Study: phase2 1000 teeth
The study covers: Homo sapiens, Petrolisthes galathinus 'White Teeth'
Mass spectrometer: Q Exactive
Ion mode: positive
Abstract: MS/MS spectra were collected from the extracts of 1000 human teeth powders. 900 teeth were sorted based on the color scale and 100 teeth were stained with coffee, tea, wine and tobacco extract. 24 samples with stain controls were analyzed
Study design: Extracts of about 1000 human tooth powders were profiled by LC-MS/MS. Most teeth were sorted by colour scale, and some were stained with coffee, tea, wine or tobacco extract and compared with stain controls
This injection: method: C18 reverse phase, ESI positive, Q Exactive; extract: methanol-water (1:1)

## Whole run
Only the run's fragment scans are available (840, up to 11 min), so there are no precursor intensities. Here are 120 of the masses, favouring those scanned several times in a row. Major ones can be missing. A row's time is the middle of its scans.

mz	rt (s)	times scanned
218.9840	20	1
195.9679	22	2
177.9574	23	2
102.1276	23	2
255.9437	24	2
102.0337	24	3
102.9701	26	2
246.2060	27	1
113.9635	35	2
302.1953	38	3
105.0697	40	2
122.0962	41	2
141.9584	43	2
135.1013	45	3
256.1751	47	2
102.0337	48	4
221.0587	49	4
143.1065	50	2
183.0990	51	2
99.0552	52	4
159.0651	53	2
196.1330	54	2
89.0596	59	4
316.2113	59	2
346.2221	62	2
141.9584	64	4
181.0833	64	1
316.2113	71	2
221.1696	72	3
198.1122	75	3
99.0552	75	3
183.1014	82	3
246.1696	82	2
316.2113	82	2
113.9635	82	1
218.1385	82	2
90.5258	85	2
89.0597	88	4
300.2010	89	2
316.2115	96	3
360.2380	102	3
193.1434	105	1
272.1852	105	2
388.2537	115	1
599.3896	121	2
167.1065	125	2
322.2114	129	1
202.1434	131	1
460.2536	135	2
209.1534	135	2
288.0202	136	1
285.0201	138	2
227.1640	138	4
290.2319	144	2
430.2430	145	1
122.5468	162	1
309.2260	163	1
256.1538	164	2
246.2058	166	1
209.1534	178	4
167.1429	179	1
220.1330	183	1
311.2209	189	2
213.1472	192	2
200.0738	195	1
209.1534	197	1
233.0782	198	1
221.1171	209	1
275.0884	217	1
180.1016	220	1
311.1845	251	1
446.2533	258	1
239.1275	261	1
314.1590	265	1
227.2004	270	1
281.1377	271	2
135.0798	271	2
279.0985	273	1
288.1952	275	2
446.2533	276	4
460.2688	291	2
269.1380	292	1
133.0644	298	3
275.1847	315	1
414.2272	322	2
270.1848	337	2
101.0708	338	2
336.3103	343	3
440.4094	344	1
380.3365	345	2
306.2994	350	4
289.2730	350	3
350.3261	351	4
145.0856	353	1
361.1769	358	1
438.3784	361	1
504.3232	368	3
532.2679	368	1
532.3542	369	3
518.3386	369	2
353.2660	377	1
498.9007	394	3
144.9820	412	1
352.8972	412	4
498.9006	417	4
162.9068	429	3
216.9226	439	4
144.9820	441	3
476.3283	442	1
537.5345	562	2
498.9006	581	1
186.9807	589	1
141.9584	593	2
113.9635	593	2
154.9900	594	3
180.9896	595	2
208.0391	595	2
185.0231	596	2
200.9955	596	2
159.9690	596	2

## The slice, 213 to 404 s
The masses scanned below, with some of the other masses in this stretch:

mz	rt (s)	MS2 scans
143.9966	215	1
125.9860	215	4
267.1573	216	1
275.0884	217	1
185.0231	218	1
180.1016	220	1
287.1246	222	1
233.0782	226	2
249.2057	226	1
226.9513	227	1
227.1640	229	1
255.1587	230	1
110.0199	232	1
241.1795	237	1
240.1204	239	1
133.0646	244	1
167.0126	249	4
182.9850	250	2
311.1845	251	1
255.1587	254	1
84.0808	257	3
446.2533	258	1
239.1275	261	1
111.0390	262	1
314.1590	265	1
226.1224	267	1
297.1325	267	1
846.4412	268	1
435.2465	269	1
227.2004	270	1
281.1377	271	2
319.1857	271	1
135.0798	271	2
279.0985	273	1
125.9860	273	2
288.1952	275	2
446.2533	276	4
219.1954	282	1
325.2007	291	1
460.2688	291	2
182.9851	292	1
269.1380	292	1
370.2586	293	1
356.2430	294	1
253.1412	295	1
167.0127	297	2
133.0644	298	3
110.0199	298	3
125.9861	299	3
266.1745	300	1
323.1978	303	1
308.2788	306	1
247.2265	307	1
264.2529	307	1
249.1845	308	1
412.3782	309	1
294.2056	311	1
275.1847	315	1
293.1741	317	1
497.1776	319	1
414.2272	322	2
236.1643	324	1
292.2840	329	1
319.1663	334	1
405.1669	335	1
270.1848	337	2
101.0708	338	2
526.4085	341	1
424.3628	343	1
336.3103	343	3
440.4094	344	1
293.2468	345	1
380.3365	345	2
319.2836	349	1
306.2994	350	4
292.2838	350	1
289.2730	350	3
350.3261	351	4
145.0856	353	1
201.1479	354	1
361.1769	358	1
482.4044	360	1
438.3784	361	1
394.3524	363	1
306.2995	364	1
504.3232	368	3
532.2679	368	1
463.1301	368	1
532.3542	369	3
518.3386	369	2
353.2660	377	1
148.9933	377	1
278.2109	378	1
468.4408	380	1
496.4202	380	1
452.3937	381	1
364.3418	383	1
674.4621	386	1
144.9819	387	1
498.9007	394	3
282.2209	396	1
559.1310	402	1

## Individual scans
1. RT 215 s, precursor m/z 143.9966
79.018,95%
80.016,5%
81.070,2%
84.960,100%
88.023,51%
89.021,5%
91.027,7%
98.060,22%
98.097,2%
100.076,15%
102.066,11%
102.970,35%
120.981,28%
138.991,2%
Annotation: Likely calcium adduct ion: CaC3H6NO3+.

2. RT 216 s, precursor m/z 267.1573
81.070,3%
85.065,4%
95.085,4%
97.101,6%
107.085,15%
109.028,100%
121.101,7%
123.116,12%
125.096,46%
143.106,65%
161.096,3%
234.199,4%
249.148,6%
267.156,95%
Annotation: Formula candidates: C15H23O4+, score 0.83. If C15H23O4+: assigned product ions: 249.148 C15H21O3+, 143.106 C8H15O2+, 125.096 C8H13O+, 123.116 C9H15+, 121.101 C9H13+, 109.028 C6H5O2+, 107.085 C8H11+, 97.101 C7H13+, 85.065 C5H9O+.

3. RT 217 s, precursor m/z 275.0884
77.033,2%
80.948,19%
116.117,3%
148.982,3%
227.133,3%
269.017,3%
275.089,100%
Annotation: Best ion formula, uncertain: C13H16NaO5+. This ion alone may not settle the call.

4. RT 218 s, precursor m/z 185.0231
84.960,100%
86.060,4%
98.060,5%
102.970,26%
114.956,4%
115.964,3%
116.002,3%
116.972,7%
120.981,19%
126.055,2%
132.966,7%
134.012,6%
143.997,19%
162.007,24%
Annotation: Likely inorganic or metal-containing ion.

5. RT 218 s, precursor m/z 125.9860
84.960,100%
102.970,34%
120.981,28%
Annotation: Likely calcium adduct ion: CaC3H4NO2+.

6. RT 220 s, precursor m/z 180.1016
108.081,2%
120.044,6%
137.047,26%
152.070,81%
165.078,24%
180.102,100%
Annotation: Tentatively ethyl 4-(methylamino)benzoate, CCOC(=O)c1ccc(NC)cc1 (C10H13NO2, [M+H]+).
Annotated peaks:
  120.044: C7H6NO+
  137.047: C7H7NO2+•
  152.070: C8H10NO2+
  165.078: C9H11NO2+•
  180.102: C10H14NO2+ precursor
Chance of each structure for C10H13NO2 [M+H]+:
  ethyl 4-(methylamino)benzoate, CCOC(=O)c1ccc(NC)cc1 0.54
  none of these 0.46

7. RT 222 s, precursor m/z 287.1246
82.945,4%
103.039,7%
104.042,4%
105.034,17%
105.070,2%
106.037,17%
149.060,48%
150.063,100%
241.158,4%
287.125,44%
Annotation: Best ion formula, uncertain: C15H20NaO4+. Some main peaks are unassigned, so the spectrum may be mixed.

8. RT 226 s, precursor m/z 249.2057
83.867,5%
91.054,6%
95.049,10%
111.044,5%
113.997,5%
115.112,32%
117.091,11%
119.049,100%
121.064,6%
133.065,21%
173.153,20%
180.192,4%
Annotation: Likely formula C13H28O4 ([M+H]+, ion C13H29O4+).

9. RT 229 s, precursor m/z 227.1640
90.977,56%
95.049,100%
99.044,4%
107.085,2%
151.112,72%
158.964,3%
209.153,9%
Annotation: Likely formula C13H22O3 ([M+H]+, ion C13H23O3+).
Annotated peaks:
  95.049: C6H7O+
  151.112: C10H15O+
  209.153: C13H21O2+

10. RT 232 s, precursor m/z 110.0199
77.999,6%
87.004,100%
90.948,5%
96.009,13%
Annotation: Likely inorganic or metal-containing ion.

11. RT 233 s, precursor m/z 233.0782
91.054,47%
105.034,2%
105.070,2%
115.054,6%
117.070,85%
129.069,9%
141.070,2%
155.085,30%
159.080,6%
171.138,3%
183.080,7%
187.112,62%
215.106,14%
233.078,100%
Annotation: Best ion formula, uncertain: C11H14NaO4+.
Annotated peaks:
  91.054: C7H7+
  115.054: C9H7+
  117.070: C9H9+
  129.069: C10H9+
  159.080: C11H11O+
  233.078: C11H14NaO4+ precursor

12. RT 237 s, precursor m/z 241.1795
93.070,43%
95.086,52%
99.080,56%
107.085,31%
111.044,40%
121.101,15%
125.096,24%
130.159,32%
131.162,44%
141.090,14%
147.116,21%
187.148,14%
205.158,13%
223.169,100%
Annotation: Likely formula C14H24O3 ([M+H]+, ion C14H25O3+).
Annotated peaks:
  93.070: C7H9+
  95.086: C7H11+
  99.080: C6H11O+
  107.085: C8H11+
  111.044: C6H7O2+
  121.101: C9H13+
  125.096: C8H13O+
  141.090: C8H13O2+
  147.116: C11H15+
  187.148: C14H19+
  205.158: C14H21O+
  223.169: C14H23O2+

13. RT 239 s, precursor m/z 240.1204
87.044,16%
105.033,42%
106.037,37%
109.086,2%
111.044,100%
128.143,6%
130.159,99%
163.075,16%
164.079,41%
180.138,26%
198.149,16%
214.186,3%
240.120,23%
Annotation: Best ion formula, uncertain: C10H19NNaO4+. A better scan would help confirm this. Some main peaks are unassigned, so the spectrum may be mixed.

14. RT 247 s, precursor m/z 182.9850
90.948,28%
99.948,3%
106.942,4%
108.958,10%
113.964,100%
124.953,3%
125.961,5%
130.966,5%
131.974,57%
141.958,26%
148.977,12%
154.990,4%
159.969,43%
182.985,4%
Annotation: Likely iron adduct ion: FeC5H7N2O2+.

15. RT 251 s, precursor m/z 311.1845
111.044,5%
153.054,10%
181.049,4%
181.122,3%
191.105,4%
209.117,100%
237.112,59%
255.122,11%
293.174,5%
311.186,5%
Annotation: Likely formula C17H26O5 ([M+H]+, ion C17H27O5+).
Annotated peaks:
  111.044: C6H7O2+
  153.054: C8H9O3+
  209.117: C12H17O3+
  237.112: C13H17O4+
  255.122: C13H19O5+
  293.174: C17H25O4+
  311.186: C17H27O5+ precursor

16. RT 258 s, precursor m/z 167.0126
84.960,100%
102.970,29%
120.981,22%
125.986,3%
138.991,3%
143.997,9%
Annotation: Likely inorganic or metal-containing ion.

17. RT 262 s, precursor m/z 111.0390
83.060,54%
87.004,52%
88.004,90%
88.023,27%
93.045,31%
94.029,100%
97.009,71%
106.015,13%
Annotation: No confident match or formula.

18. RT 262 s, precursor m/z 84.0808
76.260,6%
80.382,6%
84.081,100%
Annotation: Ion formula C5H10N+; adduct and structure open. A better scan would help confirm this.

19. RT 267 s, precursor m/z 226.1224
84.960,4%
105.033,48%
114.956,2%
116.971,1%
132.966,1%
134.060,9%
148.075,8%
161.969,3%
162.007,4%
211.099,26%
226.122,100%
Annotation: [M+H]+ of C15H15NO, probably [4-(dimethylamino)phenyl]-phenylmethanone, CN(C)c1ccc(C(=O)c2ccccc2)cc1.
Annotated peaks:
  105.033: C7H5O+ benzoyl
  134.060: C8H8NO+
  148.075: C9H10NO+ from *C(=O)c1ccc(N(C)C)cc1
  211.099: C14H13NO+•
  226.122: C15H16NO+ precursor
Chance of each structure for C15H15NO [M+H]+:
  [4-(dimethylamino)phenyl]-phenylmethanone, CN(C)c1ccc(C(=O)c2ccccc2)cc1 0.72
  none of these 0.28

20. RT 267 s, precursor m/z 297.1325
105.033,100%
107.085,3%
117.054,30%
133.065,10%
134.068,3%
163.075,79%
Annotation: Likely formula C15H20O6 ([M+H]+, ion C15H21O6+).
Annotated peaks:
  105.033: C7H5O+
  117.054: C5H9O3+
  133.065: C9H9O+
  163.075: C10H11O2+

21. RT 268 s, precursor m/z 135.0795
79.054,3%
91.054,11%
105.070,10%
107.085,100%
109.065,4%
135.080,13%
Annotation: Likely formula C9H10O ([M+H]+, ion C9H11O+). Class: Benzene and substituted derivatives.
Annotated peaks:
  91.054: C7H7+
  105.070: C8H9+
  107.085: C8H11+
  109.065: C7H9O+
  135.080: C9H11O+ precursor
Chance of each structure for C9H10O [M+H]+:
  3,4-Dimethylbenzaldehyde, Cc1ccc(C=O)cc1C 0.15
  2,4-Dimethylbenzaldehyde, Cc1ccc(C=O)c(C)c1 0.07
  3,5-Dimethylbenzaldehyde, Cc1cc(C)cc(C=O)c1 0.04
  none of these 0.74

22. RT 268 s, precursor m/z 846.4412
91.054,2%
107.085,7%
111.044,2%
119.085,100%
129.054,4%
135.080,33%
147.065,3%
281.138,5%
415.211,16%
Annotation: Tentatively Dimethyldibenzylidene sorbitol, Cc1ccc(C2OC3COC(c4ccc(C)c(C)c4)OC3C(C(O)CO)O2)cc1C or a related isomer (C24H30O6, [2M+NH4]+). This ion alone may not settle the call.
Annotated peaks:
  107.085: C8H11+
  119.085: C9H11+
  135.080: C9H11O+
  281.138: C15H21O5+
  415.211: C24H31O6+

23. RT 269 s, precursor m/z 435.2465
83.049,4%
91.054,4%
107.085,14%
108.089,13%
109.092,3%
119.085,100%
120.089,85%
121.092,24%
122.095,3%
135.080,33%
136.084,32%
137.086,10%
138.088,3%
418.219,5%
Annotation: By mass alone: 119.085 C9H11+, 107.085 C8H11+.

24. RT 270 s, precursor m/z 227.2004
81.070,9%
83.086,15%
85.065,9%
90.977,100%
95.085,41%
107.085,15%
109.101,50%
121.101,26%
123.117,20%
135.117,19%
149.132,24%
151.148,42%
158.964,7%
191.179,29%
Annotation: Likely formula C14H26O2 ([M+H]+, ion C14H27O2+).
Annotated peaks:
  81.070: C6H9+
  83.086: C6H11+
  85.065: C5H9O+
  95.085: C7H11+
  107.085: C8H11+
  109.101: C8H13+
  121.101: C9H13+
  123.117: C9H15+
  149.132: C11H17+
  151.148: C11H19+
  191.179: C14H23+

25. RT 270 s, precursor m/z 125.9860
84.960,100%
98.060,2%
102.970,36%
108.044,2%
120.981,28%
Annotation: Likely calcium adduct ion: CaC3H4NO2+.

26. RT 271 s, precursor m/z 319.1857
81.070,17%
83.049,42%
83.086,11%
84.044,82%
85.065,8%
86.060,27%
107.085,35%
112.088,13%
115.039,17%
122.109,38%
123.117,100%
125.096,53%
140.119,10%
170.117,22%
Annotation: Best ion formula, uncertain: C17H28NaO4+. This ion alone may not settle the call.
Annotated peaks:
  81.070: C6H9+
  83.049: C5H7O+
  83.086: C6H11+
  85.065: C5H9O+
  107.085: C8H11+
  115.039: C5H7O3+
  123.117: C9H15+
  125.096: C8H13O+

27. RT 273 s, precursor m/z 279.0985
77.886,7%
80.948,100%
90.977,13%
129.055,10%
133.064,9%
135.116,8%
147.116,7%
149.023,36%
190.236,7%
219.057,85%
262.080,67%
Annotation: By mass alone: 135.116 C10H15+, 129.055 C6H9O3+.

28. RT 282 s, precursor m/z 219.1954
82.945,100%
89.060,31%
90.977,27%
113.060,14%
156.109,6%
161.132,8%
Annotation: Best ion formula, uncertain: C12H27O3+. Some main peaks are unassigned, so the spectrum may be mixed.

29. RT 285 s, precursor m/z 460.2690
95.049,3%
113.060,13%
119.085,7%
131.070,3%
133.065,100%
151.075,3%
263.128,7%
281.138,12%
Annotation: Best ion formula, uncertain: C26H38NO6+.
Annotated peaks:
  113.060: C6H9O2+
  119.085: C9H11+
  133.065: C9H9O+
  263.128: C15H19O4+
  281.138: C15H21O5+

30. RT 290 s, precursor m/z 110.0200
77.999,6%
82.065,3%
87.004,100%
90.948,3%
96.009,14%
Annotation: Likely inorganic or metal-containing ion.

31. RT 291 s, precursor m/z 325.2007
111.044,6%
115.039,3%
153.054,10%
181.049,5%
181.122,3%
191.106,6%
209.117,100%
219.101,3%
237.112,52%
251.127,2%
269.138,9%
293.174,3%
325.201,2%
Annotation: Likely formula C18H28O5 ([M+H]+, ion C18H29O5+).
Annotated peaks:
  111.044: C6H7O2+
  153.054: C8H9O3+
  181.049: C9H9O4+
  191.106: C12H15O2+
  209.117: C12H17O3+
  237.112: C13H17O4+
  269.138: C14H21O5+
  325.201: C18H29O5+ precursor

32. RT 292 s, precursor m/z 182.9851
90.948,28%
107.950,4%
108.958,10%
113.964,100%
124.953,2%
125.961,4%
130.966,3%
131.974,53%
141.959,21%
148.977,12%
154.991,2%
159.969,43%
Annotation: Likely inorganic or metal-containing ion.

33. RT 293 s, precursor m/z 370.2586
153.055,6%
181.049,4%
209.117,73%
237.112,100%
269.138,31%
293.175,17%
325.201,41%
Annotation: Best ion formula, uncertain: C20H36NO5+.
Annotated peaks:
  153.055: C8H9O3+
  181.049: C9H9O4+
  209.117: C12H17O3+
  269.138: C14H21O5+
  293.175: C17H25O4+
  325.201: C18H29O5+

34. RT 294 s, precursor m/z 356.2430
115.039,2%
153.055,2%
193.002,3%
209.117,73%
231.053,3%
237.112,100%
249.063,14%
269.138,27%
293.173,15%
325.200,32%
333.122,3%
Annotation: Likely formula C19H30O5 ([M+NH4]+, ion C19H34NO5+). A better scan would help confirm this.
Annotated peaks:
  209.117: C12H17O3+
  269.138: C14H21O5+
  325.200: C18H29O5+

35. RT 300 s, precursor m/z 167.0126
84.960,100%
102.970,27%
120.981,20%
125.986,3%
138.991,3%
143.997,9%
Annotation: Likely inorganic or metal-containing ion.

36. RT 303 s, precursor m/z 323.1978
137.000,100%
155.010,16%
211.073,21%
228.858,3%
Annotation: [M+H]+ of C15H31O5P, probably butyl 3-dibutoxyphosphorylpropanoate, CCCCOC(=O)CCP(=O)(OCCCC)OCCCC. Class: Organic phosphonic acids and derivatives.
Annotated peaks:
  137.000: C3H6O4P+
  155.010: C3H8O5P+
  211.073: C7H16O5P+
Chance of each structure for C15H31O5P [M+H]+:
  butyl 3-dibutoxyphosphorylpropanoate, CCCCOC(=O)CCP(=O)(OCCCC)OCCCC 0.72
  none of these 0.28

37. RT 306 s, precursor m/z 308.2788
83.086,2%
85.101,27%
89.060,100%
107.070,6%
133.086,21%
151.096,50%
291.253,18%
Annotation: Tentatively 2-[2-(2-decoxyethoxy)ethoxy]ethanol, CCCCCCCCCCOCCOCCOCCO or a related isomer (C16H34O4, [M+NH4]+).
Annotated peaks:
  85.101: C6H13+
  107.070: C4H11O3+
  151.096: C6H15O4+
  291.253: C16H35O4+

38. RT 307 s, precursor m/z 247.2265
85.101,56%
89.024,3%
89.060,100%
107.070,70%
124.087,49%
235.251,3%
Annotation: Tentatively 2-(2-decoxyethoxy)ethanol, CCCCCCCCCCOCCOCCO or a related isomer (C14H30O3, [M+H]+).
Annotated peaks:
  85.101: C6H13+
  107.070: C4H11O3+

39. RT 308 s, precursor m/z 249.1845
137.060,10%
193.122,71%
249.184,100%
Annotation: [M+H]+ of C16H24O2, probably 3',5'-Bis(tert-butyl)-4'-hydroxyacetophenone, CC(=O)c1cc(C(C)(C)C)c(O)c(C(C)(C)C)c1.
Annotated peaks:
  137.060: C8H9O2+
  193.122: C12H17O2+ from *c1cc(C(C)=O)cc(C(C)(C)C)c1O
  249.184: C16H25O2+ precursor
Chance of each structure for C16H24O2 [M+H]+:
  3',5'-Bis(tert-butyl)-4'-hydroxyacetophenone, CC(=O)c1cc(C(C)(C)C)c(O)c(C(C)(C)C)c1 0.86
  1-(3,5-dibutyl-4-hydroxyphenyl)ethanone, CCCCc1cc(C(C)=O)cc(CCCC)c1O 0.04
  none of these 0.10

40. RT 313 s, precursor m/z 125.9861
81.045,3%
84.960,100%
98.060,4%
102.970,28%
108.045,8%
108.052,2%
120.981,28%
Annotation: Likely calcium adduct ion: CaC3H4NO2+.

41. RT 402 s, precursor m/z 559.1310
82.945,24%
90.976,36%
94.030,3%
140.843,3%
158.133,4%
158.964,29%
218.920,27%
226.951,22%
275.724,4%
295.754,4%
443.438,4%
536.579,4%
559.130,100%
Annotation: Unknown.

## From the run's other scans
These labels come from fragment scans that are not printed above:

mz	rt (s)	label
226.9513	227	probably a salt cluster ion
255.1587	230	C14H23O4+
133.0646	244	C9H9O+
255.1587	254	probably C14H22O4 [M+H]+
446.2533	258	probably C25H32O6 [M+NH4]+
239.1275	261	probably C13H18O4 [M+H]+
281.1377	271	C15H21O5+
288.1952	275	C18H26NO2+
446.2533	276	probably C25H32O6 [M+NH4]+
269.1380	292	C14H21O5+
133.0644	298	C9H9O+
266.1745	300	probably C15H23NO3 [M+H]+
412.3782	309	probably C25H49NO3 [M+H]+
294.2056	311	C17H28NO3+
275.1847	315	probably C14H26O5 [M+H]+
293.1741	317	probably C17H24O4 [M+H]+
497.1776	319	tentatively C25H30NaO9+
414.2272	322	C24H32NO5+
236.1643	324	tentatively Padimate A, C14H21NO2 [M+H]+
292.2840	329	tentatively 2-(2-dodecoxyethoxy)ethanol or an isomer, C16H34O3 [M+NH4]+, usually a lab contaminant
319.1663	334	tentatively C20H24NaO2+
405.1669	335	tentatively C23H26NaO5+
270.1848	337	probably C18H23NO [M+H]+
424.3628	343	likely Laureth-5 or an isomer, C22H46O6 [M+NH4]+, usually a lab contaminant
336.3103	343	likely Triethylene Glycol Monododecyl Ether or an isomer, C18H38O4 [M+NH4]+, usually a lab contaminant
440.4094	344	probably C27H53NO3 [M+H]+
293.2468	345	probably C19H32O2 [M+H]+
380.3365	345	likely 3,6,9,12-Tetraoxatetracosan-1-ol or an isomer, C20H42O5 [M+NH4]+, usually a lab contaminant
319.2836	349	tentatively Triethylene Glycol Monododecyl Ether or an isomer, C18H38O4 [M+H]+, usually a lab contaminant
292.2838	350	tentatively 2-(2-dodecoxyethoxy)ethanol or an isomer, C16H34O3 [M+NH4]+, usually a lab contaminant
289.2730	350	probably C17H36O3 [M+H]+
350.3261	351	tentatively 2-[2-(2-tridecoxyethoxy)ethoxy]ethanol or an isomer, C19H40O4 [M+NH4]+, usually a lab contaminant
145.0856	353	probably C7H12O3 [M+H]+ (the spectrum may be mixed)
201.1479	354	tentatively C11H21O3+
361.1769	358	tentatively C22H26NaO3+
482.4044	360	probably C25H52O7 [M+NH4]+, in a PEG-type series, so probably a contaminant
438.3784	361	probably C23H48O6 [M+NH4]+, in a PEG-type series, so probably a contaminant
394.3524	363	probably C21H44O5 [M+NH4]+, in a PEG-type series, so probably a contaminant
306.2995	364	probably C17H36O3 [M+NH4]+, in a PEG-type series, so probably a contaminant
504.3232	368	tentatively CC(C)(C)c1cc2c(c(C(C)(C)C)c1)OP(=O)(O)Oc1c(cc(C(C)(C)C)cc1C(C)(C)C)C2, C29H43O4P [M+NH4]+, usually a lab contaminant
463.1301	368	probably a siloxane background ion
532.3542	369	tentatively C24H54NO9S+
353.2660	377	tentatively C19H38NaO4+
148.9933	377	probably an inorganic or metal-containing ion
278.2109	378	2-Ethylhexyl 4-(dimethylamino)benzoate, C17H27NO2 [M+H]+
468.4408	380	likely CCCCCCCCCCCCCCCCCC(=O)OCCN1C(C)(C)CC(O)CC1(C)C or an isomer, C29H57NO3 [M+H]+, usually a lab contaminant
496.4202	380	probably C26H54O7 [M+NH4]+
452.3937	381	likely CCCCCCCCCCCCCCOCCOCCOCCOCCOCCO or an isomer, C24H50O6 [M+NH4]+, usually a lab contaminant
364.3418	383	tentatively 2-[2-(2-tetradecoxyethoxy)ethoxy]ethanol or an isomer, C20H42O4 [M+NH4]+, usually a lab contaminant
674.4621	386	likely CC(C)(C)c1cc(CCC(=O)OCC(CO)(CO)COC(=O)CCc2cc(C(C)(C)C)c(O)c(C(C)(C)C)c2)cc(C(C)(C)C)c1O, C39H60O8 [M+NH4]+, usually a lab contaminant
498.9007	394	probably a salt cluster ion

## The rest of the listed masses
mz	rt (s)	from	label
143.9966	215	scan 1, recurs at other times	probably a calcium adduct ion (perhaps background, or a peak's tail)
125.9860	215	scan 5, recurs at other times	probably a calcium adduct ion (perhaps background, or a peak's tail)
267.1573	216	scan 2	unknown
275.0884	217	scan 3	tentatively C13H16NaO5+
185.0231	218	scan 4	probably an inorganic or metal-containing ion
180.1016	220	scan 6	tentatively ethyl 4-(methylamino)benzoate, C10H13NO2 [M+H]+
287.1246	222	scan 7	tentatively C15H20NaO4+ (the spectrum may be mixed)
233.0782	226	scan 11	tentatively C11H14NaO4+
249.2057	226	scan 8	probably C13H28O4 [M+H]+
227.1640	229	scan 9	probably C13H22O3 [M+H]+
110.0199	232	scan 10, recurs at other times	probably an inorganic or metal-containing ion (perhaps background, or a peak's tail)
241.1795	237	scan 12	probably C14H24O3 [M+H]+
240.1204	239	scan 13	tentatively C10H19NNaO4+ (the spectrum may be mixed)
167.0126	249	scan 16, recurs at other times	probably an inorganic or metal-containing ion (perhaps background, or a peak's tail)
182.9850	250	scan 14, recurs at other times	probably an iron adduct ion (perhaps background, or a peak's tail)
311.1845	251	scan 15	probably C17H26O5 [M+H]+
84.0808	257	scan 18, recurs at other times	probably C5H10N+ (perhaps background, or a peak's tail)
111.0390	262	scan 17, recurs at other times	unknown (perhaps background, or a peak's tail)
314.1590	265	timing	probably [M+NH4]+ of the molecule that gives 297.1325 (C15H20O6)
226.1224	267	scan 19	likely [4-(dimethylamino)phenyl]-phenylmethanone, C15H15NO [M+H]+, usually a lab contaminant
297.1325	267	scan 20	probably C15H20O6 [M+H]+
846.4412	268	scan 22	tentatively Dimethyldibenzylidene sorbitol or an isomer, C24H30O6 [2M+NH4]+
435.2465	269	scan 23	unknown
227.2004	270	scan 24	probably C14H26O2 [M+H]+
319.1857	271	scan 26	tentatively C17H28NaO4+
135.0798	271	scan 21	probably C9H10O [M+H]+
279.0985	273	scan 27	unknown
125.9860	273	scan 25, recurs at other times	probably a calcium adduct ion (perhaps background, or a peak's tail)
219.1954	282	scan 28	tentatively C12H27O3+ (the spectrum may be mixed)
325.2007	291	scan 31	probably C18H28O5 [M+H]+
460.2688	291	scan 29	tentatively C26H38NO6+
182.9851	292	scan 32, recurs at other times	probably an inorganic or metal-containing ion (perhaps background, or a peak's tail)
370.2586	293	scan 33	tentatively C20H36NO5+
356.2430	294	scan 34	probably C19H30O5 [M+NH4]+
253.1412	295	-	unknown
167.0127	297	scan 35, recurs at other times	probably an inorganic or metal-containing ion (perhaps background, or a peak's tail)
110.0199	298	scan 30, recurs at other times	probably an inorganic or metal-containing ion (perhaps background, or a peak's tail)
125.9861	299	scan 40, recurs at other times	probably a calcium adduct ion (perhaps background, or a peak's tail)
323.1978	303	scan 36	likely butyl 3-dibutoxyphosphorylpropanoate, C15H31O5P [M+H]+, usually a lab contaminant
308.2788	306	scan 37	tentatively 2-[2-(2-decoxyethoxy)ethoxy]ethanol or an isomer, C16H34O4 [M+NH4]+, usually a lab contaminant
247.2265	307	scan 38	tentatively 2-(2-decoxyethoxy)ethanol or an isomer, C14H30O3 [M+H]+, usually a lab contaminant
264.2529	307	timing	probably [M+NH4]+ of the molecule that gives 247.2265 (tentatively 2-(2-decoxyethoxy)ethanol or an isomer), usually a lab contaminant
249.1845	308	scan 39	likely 3',5'-Bis(tert-butyl)-4'-hydroxyacetophenone, C16H24O2 [M+H]+, usually a lab contaminant
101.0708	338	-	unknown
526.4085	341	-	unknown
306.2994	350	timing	probably [M+NH4]+ of the molecule that gives 289.2730 (C17H36O3)
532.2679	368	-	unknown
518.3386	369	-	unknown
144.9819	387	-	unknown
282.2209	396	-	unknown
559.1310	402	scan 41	unknown

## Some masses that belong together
- At 267 s, 2 masses probably come from one molecule, C15H20O6: 297.1325 [M+H]+ and 314.1590 [M+NH4]+.
- At 307 s, 2 masses probably come from one molecule, tentatively 2-(2-decoxyethoxy)ethanol or an isomer (C14H30O3), usually a lab contaminant: 247.2265 [M+H]+ and 264.2529 [M+NH4]+.
- At 350 s, 2 masses probably come from one molecule, C17H36O3: 289.2730 [M+H]+ and 306.2994 [M+NH4]+.